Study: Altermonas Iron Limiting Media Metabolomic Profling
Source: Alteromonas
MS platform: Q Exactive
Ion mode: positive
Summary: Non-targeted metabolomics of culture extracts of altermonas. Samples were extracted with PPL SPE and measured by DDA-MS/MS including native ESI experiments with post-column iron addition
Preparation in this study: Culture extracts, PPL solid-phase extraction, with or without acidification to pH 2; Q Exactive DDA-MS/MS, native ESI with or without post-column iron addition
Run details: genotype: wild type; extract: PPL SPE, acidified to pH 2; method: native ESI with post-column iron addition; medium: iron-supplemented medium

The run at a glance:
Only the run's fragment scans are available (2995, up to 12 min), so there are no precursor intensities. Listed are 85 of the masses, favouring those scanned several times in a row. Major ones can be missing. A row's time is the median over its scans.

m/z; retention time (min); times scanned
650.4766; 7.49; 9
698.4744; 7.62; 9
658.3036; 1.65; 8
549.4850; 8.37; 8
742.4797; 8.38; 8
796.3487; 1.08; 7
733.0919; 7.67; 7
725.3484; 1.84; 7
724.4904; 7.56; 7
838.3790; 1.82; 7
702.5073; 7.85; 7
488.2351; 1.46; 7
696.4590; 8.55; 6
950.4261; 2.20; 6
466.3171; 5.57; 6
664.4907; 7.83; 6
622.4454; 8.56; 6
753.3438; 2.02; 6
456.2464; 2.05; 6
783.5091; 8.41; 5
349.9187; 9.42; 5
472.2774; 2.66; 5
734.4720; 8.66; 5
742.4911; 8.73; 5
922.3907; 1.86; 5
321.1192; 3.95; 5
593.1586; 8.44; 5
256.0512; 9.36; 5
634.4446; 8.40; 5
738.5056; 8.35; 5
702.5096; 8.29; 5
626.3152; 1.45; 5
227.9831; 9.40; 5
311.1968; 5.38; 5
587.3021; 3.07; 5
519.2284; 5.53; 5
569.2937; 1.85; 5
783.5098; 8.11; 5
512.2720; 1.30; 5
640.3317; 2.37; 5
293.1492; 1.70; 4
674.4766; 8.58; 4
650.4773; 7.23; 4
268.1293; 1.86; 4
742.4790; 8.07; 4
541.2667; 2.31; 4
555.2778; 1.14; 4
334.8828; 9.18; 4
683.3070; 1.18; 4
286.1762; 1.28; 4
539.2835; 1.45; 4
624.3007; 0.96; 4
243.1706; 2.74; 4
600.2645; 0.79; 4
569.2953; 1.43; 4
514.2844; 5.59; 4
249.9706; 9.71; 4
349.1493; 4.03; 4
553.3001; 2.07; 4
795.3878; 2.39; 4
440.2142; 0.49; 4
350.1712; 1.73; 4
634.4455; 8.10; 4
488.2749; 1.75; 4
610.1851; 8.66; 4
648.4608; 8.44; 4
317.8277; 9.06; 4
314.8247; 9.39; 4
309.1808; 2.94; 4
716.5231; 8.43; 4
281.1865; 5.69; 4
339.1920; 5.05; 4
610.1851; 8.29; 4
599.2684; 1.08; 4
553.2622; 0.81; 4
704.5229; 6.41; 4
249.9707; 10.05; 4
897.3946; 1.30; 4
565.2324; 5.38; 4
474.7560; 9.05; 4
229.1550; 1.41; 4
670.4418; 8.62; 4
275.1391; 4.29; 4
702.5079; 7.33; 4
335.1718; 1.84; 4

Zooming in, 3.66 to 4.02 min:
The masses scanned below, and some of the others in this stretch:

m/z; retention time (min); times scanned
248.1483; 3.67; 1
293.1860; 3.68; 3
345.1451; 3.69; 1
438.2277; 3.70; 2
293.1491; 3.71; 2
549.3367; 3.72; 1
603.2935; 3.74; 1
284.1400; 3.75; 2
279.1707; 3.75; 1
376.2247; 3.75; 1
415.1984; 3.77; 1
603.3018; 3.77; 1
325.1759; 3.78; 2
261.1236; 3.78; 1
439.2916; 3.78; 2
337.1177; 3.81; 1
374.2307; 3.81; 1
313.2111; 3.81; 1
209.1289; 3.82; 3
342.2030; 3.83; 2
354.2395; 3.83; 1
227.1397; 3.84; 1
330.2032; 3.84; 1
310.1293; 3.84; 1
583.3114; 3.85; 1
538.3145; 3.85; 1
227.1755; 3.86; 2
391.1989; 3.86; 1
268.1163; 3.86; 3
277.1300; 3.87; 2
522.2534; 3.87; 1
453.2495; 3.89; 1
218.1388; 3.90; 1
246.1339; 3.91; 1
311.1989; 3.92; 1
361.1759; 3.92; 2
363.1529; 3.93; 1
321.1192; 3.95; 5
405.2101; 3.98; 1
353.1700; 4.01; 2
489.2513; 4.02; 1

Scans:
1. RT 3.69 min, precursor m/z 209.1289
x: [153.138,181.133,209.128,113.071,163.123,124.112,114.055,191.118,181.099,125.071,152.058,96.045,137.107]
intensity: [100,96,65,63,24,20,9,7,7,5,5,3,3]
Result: The ion is C11H17N2O2+. (p = 0.94).
Fragment ions:
209.128 C11H17N2O2+ (precursor)
191.118 C11H15N2O+ (loss of H2O)
181.133 C10H17N2O+ (loss of CO)
163.123 C10H15N2+ (loss of CH2O2)
153.138 C9H17N2+ (loss of C2O2)
125.071 C6H9N2O+ (loss of C5H8O)
124.112 C8H14N+ (loss of C3H3NO2)
114.055 C5H8NO2+ (loss of C6H9N)
113.071 C5H9N2O+ (loss of C6H8O)

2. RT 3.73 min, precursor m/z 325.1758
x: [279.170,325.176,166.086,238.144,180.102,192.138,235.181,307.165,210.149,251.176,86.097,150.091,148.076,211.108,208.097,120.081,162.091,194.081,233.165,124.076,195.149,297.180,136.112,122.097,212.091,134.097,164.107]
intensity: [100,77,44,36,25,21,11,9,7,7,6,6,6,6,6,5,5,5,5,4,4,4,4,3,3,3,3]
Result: The ion is C16H25N2O5+. (p = 0.93). Class: Carboxylic acids and derivatives.
Fragment ions:
325.176 C16H25N2O5+ (precursor)
307.165 C16H23N2O4+ (loss of H2O)
279.170 C15H23N2O3+ (loss of CH2O2)
251.176 C14H23N2O2+ (loss of C2H2O3)
238.144 C13H20NO3+ (loss of C3H5NO2)
235.181 C14H23N2O+ (loss of C2H2O4)
233.165 C14H21N2O+ (loss of C2H4O4)
211.108 C10H15N2O3+
210.149 C12H20NO2+
208.097 C11H14NO3+
194.081 C10H12NO3+
192.138 C12H18NO+
180.102 C10H14NO2+
166.086 C9H12NO2+
162.091 C10H12NO+
150.091 C9H12NO+
148.076 C9H10NO+
124.076 C7H10NO+
120.081 C8H10N+
86.097 C5H12N+

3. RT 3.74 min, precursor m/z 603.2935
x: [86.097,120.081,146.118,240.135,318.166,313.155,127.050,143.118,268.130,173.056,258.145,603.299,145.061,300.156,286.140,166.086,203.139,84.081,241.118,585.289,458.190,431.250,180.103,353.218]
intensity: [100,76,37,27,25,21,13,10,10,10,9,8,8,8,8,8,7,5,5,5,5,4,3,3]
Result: Fragments with one fitting formula: 173.056 C6H9N2O4+, 146.118 C7H16NO2+, 145.061 C5H9N2O3+, 143.118 C7H15N2O+, 127.050 C5H7N2O2+, 120.081 C8H10N+, 86.097 C5H12N+, 84.081 C5H10N+. Often a marker: 120.081 (phenylalanine immonium), 86.097 (leucine or isoleucine immonium); isomers are possible.

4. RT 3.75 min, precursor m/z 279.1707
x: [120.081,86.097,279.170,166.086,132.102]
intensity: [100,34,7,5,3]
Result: The ion is C15H23N2O3+. (p = 1.00). Class: Carboxylic acids and derivatives.
Fragment ions:
279.170 C15H23N2O3+ (precursor)
166.086 C9H12NO2+
120.081 C8H10N+
86.097 C5H12N+

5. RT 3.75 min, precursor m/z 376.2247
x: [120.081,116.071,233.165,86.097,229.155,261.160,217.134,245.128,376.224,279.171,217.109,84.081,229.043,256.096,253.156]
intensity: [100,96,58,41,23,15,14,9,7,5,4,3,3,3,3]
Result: Tentatively Leu-Phe-Pro, CC(C)CC(N)C(=O)NC(Cc1ccccc1)C(=O)N1CCCC1C(=O)O or a related isomer (C20H29N3O4, [M+H]+). (p = 0.52).
Possible structures for C20H29N3O4 [M+H]+ (probability):
Leu-Phe-Pro, CC(C)CC(N)C(=O)NC(Cc1ccccc1)C(=O)N1CCCC1C(=O)O 25%
Ile-Phe-Pro, CCC(C)C(N)C(=O)NC(Cc1ccccc1)C(=O)N1CCCC1C(=O)O 9%
Phe-Leu-Pro, CC(C)CC(NC(=O)C(N)Cc1ccccc1)C(=O)N1CCCC1C(=O)O 4%
Phe-Ile-Pro, CCC(C)C(NC(=O)C(N)Cc1ccccc1)C(=O)N1CCCC1C(=O)O 4%
not listed 58%
Fragment ions:
376.224 C20H30N3O4+ (precursor)
279.171 C15H23N2O3+ (loss of C5H7NO)
261.160 C15H21N2O2+
245.128 C14H17N2O2+
233.165 C14H21N2O+
229.155 C11H21N2O3+
217.134 C13H17N2O+
120.081 C8H10N+
116.071 C5H10NO2+
86.097 C5H12N+

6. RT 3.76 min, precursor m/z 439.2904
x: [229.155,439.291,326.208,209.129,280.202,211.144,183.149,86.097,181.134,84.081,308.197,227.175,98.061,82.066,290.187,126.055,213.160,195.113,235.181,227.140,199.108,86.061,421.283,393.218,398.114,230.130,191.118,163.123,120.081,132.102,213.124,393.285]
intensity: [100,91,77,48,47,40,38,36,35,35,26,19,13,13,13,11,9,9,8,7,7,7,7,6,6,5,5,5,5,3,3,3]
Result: C22H39N4O5+; most likely C22H38N4O5 as [M+H]+. No structure assigned. (p = 0.92).
Fragment ions:
439.291 C22H39N4O5+ (precursor)
421.283 C22H37N4O4+ (loss of H2O)
326.208 C16H28N3O4+
308.197 C16H26N3O3+
290.187 C16H24N3O2+
280.202 C15H26N3O2+
235.181 C14H23N2O+
230.130 C13H16N3O+
229.155 C11H21N2O3+
227.175 C12H23N2O2+
227.140 C11H19N2O3+
213.160 C11H21N2O2+
211.144 C11H19N2O2+
209.129 C11H17N2O2+
199.108 C9H15N2O3+
195.113 C10H15N2O2+
191.118 C11H15N2O+
183.149 C10H19N2O+
181.134 C10H17N2O+
163.123 C10H15N2+
126.055 C6H8NO2+
120.081 C8H10N+
98.061 C5H8NO+
86.097 C5H12N+
86.061 C4H8NO+
84.081 C5H10N+
82.066 C5H8N+

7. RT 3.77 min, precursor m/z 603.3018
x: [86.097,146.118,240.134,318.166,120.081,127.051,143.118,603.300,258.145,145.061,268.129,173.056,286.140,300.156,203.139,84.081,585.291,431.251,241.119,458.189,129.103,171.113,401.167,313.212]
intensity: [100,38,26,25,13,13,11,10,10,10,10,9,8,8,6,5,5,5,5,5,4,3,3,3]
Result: Candidate ion formulas, none certain: C30H43N4O9+, score 0.09. Fragments with one fitting formula: 173.056 C6H9N2O4+, 146.118 C7H16NO2+, 145.061 C5H9N2O3+, 143.118 C7H15N2O+, 127.051 C5H7N2O2+, 120.081 C8H10N+, 86.097 C5H12N+, 84.081 C5H10N+. Often a marker: 86.097 (leucine or isoleucine immonium); isomers are possible.

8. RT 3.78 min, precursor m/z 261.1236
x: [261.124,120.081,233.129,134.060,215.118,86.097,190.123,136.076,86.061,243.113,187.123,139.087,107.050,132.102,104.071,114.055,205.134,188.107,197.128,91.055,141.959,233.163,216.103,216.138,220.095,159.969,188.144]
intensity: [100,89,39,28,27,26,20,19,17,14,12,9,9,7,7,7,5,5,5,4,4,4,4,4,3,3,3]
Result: The ion is C14H17N2O3+. (p = 1.00). Class: Carboxylic acids and derivatives.
Fragment ions:
261.124 C14H17N2O3+ (precursor)
243.113 C14H15N2O2+ (loss of H2O)
233.129 C13H17N2O2+ (loss of CO)
216.103 C13H14NO2+ (loss of CH3NO)
215.118 C13H15N2O+ (loss of CH2O2)
205.134 C12H17N2O+ (loss of C2O2)
190.123 C12H16NO+ (loss of C2HNO2)
188.107 C12H14NO+ (loss of C2H3NO2)
187.123 C12H15N2+ (loss of C2H2O3)
139.087 C7H11N2O+
136.076 C8H10NO+
134.060 C8H8NO+
120.081 C8H10N+
114.055 C5H8NO2+
107.050 C7H7O+
104.071 C4H10NO2+
91.055 C7H7+
86.097 C5H12N+
86.061 C4H8NO+

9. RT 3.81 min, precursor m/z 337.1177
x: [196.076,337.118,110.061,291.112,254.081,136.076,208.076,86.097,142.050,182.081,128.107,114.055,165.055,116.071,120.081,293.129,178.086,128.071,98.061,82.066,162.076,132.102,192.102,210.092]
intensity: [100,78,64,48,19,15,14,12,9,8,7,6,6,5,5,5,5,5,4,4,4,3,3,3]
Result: C19H17N2O4+; most likely C19H16N2O4 as [M+H]+. No structure assigned. (p = 0.75).
Fragment ions:
337.118 C19H17N2O4+ (precursor)
293.129 C18H17N2O2+ (loss of CO2)
291.112 C18H15N2O2+ (loss of CH2O2)
254.081 C15H12NO3+ (loss of C4H5NO)
208.076 C14H10NO+
196.076 C13H10NO+
182.081 C9H12NO3+
178.086 C10H12NO2+
165.055 C9H9O3+
142.050 C6H8NO3+
136.076 C8H10NO+
128.071 C6H10NO2+
120.081 C8H10N+
116.071 C5H10NO2+
114.055 C5H8NO2+
110.061 C6H8NO+
98.061 C5H8NO+

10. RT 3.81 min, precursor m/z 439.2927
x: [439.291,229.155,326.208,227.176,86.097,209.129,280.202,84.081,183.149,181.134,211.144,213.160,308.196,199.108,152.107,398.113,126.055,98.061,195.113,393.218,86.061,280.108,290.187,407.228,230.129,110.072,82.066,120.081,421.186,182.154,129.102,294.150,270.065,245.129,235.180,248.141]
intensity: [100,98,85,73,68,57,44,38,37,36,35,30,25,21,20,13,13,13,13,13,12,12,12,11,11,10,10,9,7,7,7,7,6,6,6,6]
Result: C22H39N4O5+; most likely C22H38N4O5 as [M+H]+. No structure assigned. (p = 0.91).
Fragment ions:
439.291 C22H39N4O5+ (precursor)
326.208 C16H28N3O4+
308.196 C16H26N3O3+
290.187 C16H24N3O2+
280.202 C15H26N3O2+
235.180 C14H23N2O+
230.129 C13H16N3O+
229.155 C11H21N2O3+
227.176 C12H23N2O2+
213.160 C11H21N2O2+
211.144 C11H19N2O2+
209.129 C11H17N2O2+
199.108 C9H15N2O3+
195.113 C10H15N2O2+
183.149 C10H19N2O+
182.154 C11H20NO+
181.134 C10H17N2O+
152.107 C9H14NO+
129.102 C6H13N2O+
126.055 C6H8NO2+
120.081 C8H10N+
110.072 C5H8N3+
98.061 C5H8NO+
86.097 C5H12N+
86.061 C4H8NO+
84.081 C5H10N+
82.066 C5H8N+

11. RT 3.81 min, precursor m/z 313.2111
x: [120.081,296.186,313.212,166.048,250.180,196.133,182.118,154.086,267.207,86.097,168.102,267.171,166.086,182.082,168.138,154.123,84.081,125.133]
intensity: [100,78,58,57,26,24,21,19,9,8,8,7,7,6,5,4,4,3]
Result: Tentative composition C16H29N2O4+. Another ion of the same compound would help confirm this. (p = 0.52).
Fragment ions:
313.212 C16H29N2O4+ (precursor)
296.186 C16H26NO4+ (loss of NH3)
267.207 C15H27N2O2+ (loss of CH2O2)
267.171 C14H23N2O3+ (loss of C2H6O)
250.180 C15H24NO2+ (loss of CH5NO2)
196.133 C11H18NO2+
182.118 C10H16NO2+
182.082 C9H12NO3+
168.138 C10H18NO+
168.102 C9H14NO2+
166.086 C9H12NO2+
154.123 C9H16NO+
154.086 C8H12NO2+
120.081 C8H10N+
86.097 C5H12N+
84.081 C5H10N+

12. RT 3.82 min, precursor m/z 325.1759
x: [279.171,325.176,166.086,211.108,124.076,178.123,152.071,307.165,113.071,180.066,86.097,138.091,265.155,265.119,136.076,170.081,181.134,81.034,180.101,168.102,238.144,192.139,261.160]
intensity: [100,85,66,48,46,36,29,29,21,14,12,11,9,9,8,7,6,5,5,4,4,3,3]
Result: Tentative composition C16H25N2O5+. (p = 0.74). Class: Carboxylic acids and derivatives.
Fragment ions:
325.176 C16H25N2O5+ (precursor)
307.165 C16H23N2O4+ (loss of H2O)
279.171 C15H23N2O3+ (loss of CH2O2)
265.155 C14H21N2O3+ (loss of C2H4O2)
265.119 C13H17N2O4+ (loss of C3H8O)
238.144 C13H20NO3+ (loss of C3H5NO2)
211.108 C10H15N2O3+
181.134 C10H17N2O+
180.101 C10H14NO2+
180.066 C9H10NO3+
178.123 C11H16NO+
170.081 C8H12NO3+
168.102 C9H14NO2+
166.086 C9H12NO2+
152.071 C8H10NO2+
138.091 C8H12NO+
136.076 C8H10NO+
124.076 C7H10NO+
113.071 C5H9N2O+
86.097 C5H12N+
81.034 C5H5O+

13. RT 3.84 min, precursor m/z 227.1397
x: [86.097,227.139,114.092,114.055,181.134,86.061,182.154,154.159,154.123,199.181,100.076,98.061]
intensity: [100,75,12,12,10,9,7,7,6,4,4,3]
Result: The ion is C11H19N2O3+. (p = 1.00). Class: Carboxylic acids and derivatives.
Fragment ions:
227.139 C11H19N2O3+ (precursor)
181.134 C10H17N2O+ (loss of CH2O2)
154.123 C9H16NO+ (loss of C2H3NO2)
114.092 C6H12NO+
114.055 C5H8NO2+
86.097 C5H12N+
86.061 C4H8NO+

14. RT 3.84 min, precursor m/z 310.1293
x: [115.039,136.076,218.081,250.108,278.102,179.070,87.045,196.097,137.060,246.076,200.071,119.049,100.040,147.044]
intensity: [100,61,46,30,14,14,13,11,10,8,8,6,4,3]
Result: Tentatively COC(=O)CCC(=O)NC(Cc1ccc(O)cc1)C(=O)OC or a related isomer (C15H19NO6, [M+H]+). (p = 0.51). Class: Carboxylic acids and derivatives.
Possible structures for C15H19NO6 [M+H]+ (probability):
COC(=O)CCC(=O)NC(Cc1ccc(O)cc1)C(=O)OC 27%
not listed 73%
Fragment ions:
278.102 C14H16NO5+ (loss of CH4O)
250.108 C13H16NO4+ (loss of C2H4O2)
246.076 C13H12NO4+
218.081 C12H12NO3+ (loss of C3H8O3)
200.071 C12H10NO2+
196.097 C10H14NO3+
179.070 C10H11O3+
137.060 C8H9O2+
136.076 C8H10NO+
119.049 C8H7O+
115.039 C5H7O3+
87.045 C4H7O2+

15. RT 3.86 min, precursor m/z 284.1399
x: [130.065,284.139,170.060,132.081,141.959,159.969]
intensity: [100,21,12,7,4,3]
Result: Putatively cyclo(L-Trp-L-Pro) (C16H17N3O2, [M+H]+): O=C1NC(Cc2c[nH]c3ccccc23)C(=O)N2CCCC12. (Carboxylic acids and derivatives).
Fragment ions:
284.139 C16H18N3O2+ (precursor)
170.060 C11H8NO+
132.081 C9H10N+ from *Cc1c[nH]c2ccccc12
130.065 C9H8N+ indolylmethyl (quinolinium)

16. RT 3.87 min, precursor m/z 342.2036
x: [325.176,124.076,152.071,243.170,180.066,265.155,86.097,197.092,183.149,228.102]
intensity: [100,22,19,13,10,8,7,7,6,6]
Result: The ion is C16H28N3O5+. (p = 0.96). Class: Carboxylic acids and derivatives.
Fragment ions:
325.176 C16H25N2O5+ (loss of NH3)
265.155 C14H21N2O3+ (loss of C2H7NO2)
243.170 C12H23N2O3+ (loss of C4H5NO2)
228.102 C14H14NO2+
197.092 C9H13N2O3+
183.149 C10H19N2O+
180.066 C9H10NO3+
152.071 C8H10NO2+
124.076 C7H10NO+
86.097 C5H12N+

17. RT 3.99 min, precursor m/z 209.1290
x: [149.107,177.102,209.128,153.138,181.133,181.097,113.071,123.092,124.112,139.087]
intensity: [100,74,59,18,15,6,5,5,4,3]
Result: Tentative composition C11H17N2O2+. (p = 0.70).
Fragment ions:
209.128 C11H17N2O2+ (precursor)
181.133 C10H17N2O+ (loss of CO)
181.097 C9H13N2O2+ (loss of C2H4)
177.102 C10H13N2O+ (loss of CH4O)
153.138 C9H17N2+ (loss of C2O2)
149.107 C9H13N2+ (loss of C2H4O2)
124.112 C8H14N+ (loss of C3H3NO2)
123.092 C7H11N2+ (loss of C4H6O2)
113.071 C5H9N2O+ (loss of C6H8O)

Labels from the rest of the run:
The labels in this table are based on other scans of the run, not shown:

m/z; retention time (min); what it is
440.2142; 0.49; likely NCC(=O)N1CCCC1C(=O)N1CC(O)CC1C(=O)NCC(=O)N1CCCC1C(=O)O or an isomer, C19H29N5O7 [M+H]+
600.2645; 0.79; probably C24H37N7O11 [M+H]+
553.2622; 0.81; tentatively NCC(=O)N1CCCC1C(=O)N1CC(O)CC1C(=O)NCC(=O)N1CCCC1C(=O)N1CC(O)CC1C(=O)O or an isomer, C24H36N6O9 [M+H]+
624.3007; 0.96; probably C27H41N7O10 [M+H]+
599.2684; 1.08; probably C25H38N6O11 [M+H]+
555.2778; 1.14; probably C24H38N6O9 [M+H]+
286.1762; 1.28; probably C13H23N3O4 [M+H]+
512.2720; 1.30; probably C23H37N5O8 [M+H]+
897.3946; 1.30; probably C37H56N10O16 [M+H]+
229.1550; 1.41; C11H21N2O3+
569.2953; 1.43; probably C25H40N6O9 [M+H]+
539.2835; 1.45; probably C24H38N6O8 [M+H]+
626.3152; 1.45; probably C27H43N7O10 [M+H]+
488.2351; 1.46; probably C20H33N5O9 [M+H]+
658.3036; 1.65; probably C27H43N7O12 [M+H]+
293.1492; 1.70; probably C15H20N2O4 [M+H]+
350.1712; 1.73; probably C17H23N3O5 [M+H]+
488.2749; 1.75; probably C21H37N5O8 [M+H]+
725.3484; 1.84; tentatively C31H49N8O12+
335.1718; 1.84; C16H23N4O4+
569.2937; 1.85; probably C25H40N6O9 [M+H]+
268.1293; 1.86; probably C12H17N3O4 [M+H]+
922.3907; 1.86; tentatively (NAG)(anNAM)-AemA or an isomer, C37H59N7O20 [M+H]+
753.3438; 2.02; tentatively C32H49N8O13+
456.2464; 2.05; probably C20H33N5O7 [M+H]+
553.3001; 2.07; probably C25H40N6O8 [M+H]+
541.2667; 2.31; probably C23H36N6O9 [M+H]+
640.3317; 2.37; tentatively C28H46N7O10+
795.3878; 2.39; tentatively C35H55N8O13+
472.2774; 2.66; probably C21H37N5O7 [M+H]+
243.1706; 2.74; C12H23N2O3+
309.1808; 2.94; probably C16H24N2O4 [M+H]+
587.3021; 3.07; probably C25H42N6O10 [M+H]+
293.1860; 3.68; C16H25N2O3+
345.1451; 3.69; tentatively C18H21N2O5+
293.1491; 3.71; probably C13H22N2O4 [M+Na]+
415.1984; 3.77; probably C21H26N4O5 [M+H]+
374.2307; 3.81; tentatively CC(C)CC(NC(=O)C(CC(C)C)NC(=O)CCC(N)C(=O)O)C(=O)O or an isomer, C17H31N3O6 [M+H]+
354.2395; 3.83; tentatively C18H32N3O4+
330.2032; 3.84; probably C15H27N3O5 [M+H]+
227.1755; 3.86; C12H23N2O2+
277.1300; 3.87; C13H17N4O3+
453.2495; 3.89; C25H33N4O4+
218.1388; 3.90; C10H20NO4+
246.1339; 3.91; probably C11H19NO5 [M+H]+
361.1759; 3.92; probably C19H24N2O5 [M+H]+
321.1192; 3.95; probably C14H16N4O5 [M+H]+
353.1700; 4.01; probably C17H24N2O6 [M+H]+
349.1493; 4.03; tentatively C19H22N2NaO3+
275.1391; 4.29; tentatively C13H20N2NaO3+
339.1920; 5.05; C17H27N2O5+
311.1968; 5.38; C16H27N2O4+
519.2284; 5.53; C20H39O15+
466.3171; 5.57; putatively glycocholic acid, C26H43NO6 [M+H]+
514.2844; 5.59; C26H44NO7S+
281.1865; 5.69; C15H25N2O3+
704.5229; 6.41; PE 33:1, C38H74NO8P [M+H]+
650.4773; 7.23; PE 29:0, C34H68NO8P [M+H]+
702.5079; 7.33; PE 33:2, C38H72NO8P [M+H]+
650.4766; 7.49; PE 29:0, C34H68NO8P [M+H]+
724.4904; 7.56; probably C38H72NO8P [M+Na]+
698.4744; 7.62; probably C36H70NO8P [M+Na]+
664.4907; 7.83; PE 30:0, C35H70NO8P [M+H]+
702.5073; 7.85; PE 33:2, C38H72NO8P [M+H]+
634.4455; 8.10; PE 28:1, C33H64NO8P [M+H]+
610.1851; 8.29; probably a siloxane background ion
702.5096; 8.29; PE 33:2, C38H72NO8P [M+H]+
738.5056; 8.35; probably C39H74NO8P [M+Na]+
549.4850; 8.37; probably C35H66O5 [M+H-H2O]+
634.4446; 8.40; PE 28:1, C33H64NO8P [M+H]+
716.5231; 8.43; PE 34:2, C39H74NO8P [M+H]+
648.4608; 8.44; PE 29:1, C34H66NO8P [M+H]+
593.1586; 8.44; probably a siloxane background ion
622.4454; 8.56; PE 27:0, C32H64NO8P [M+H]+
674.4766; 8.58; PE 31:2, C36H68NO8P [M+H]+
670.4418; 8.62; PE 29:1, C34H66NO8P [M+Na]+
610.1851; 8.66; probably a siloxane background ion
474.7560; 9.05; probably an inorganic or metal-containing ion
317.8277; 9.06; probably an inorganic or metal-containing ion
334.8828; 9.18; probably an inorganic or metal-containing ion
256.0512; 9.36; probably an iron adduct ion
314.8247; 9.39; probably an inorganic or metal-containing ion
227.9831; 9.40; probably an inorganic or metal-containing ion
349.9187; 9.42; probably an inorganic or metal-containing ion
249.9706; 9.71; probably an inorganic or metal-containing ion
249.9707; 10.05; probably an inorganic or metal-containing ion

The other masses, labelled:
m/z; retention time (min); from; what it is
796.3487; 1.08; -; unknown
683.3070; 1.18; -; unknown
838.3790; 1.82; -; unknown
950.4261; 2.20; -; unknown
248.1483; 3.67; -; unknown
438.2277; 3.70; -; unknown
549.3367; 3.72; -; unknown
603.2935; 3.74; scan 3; unknown
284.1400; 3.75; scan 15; putatively cyclo(L-Trp-L-Pro), C16H17N3O2 [M+H]+
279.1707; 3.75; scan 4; C15H23N2O3+
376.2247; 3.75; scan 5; tentatively Leu-Phe-Pro or an isomer, C20H29N3O4 [M+H]+
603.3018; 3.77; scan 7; unknown
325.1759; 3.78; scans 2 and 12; C16H25N2O5+
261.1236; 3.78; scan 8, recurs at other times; C14H17N2O3+ (perhaps background, or a peak's tail)
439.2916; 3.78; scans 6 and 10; probably C22H38N4O5 [M+H]+
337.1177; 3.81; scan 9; probably C19H16N2O4 [M+H]+
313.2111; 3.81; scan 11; tentatively C16H29N2O4+
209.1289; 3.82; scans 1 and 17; C11H17N2O2+
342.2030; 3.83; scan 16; C16H28N3O5+
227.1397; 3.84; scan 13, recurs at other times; C11H19N2O3+ (perhaps background, or a peak's tail)
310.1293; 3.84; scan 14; tentatively COC(=O)CCC(=O)NC(Cc1ccc(O)cc1)C(=O)OC or an isomer, C15H19NO6 [M+H]+
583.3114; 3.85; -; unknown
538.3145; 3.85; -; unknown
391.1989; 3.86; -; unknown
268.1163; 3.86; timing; probably [M+Na]+ of the molecule that gives 246.1339 (C11H19NO5)
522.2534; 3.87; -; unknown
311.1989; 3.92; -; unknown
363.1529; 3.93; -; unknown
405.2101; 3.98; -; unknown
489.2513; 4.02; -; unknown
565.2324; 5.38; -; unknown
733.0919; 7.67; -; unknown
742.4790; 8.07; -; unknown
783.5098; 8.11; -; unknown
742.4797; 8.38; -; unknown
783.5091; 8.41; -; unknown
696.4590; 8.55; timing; probably [M+Na]+ of the molecule that gives 674.4766 (PE 31:2)
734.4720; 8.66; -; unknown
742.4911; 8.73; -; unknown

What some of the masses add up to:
- At 3.91 min, 2 masses probably come from one molecule, C11H19NO5: 246.1339 [M+H]+ and 268.1163 [M+Na]+.
- At 8.58 min, 2 masses probably come from one molecule, PE 31:2 (C36H68NO8P): 674.4766 [M+H]+ and 696.4590 [M+Na]+.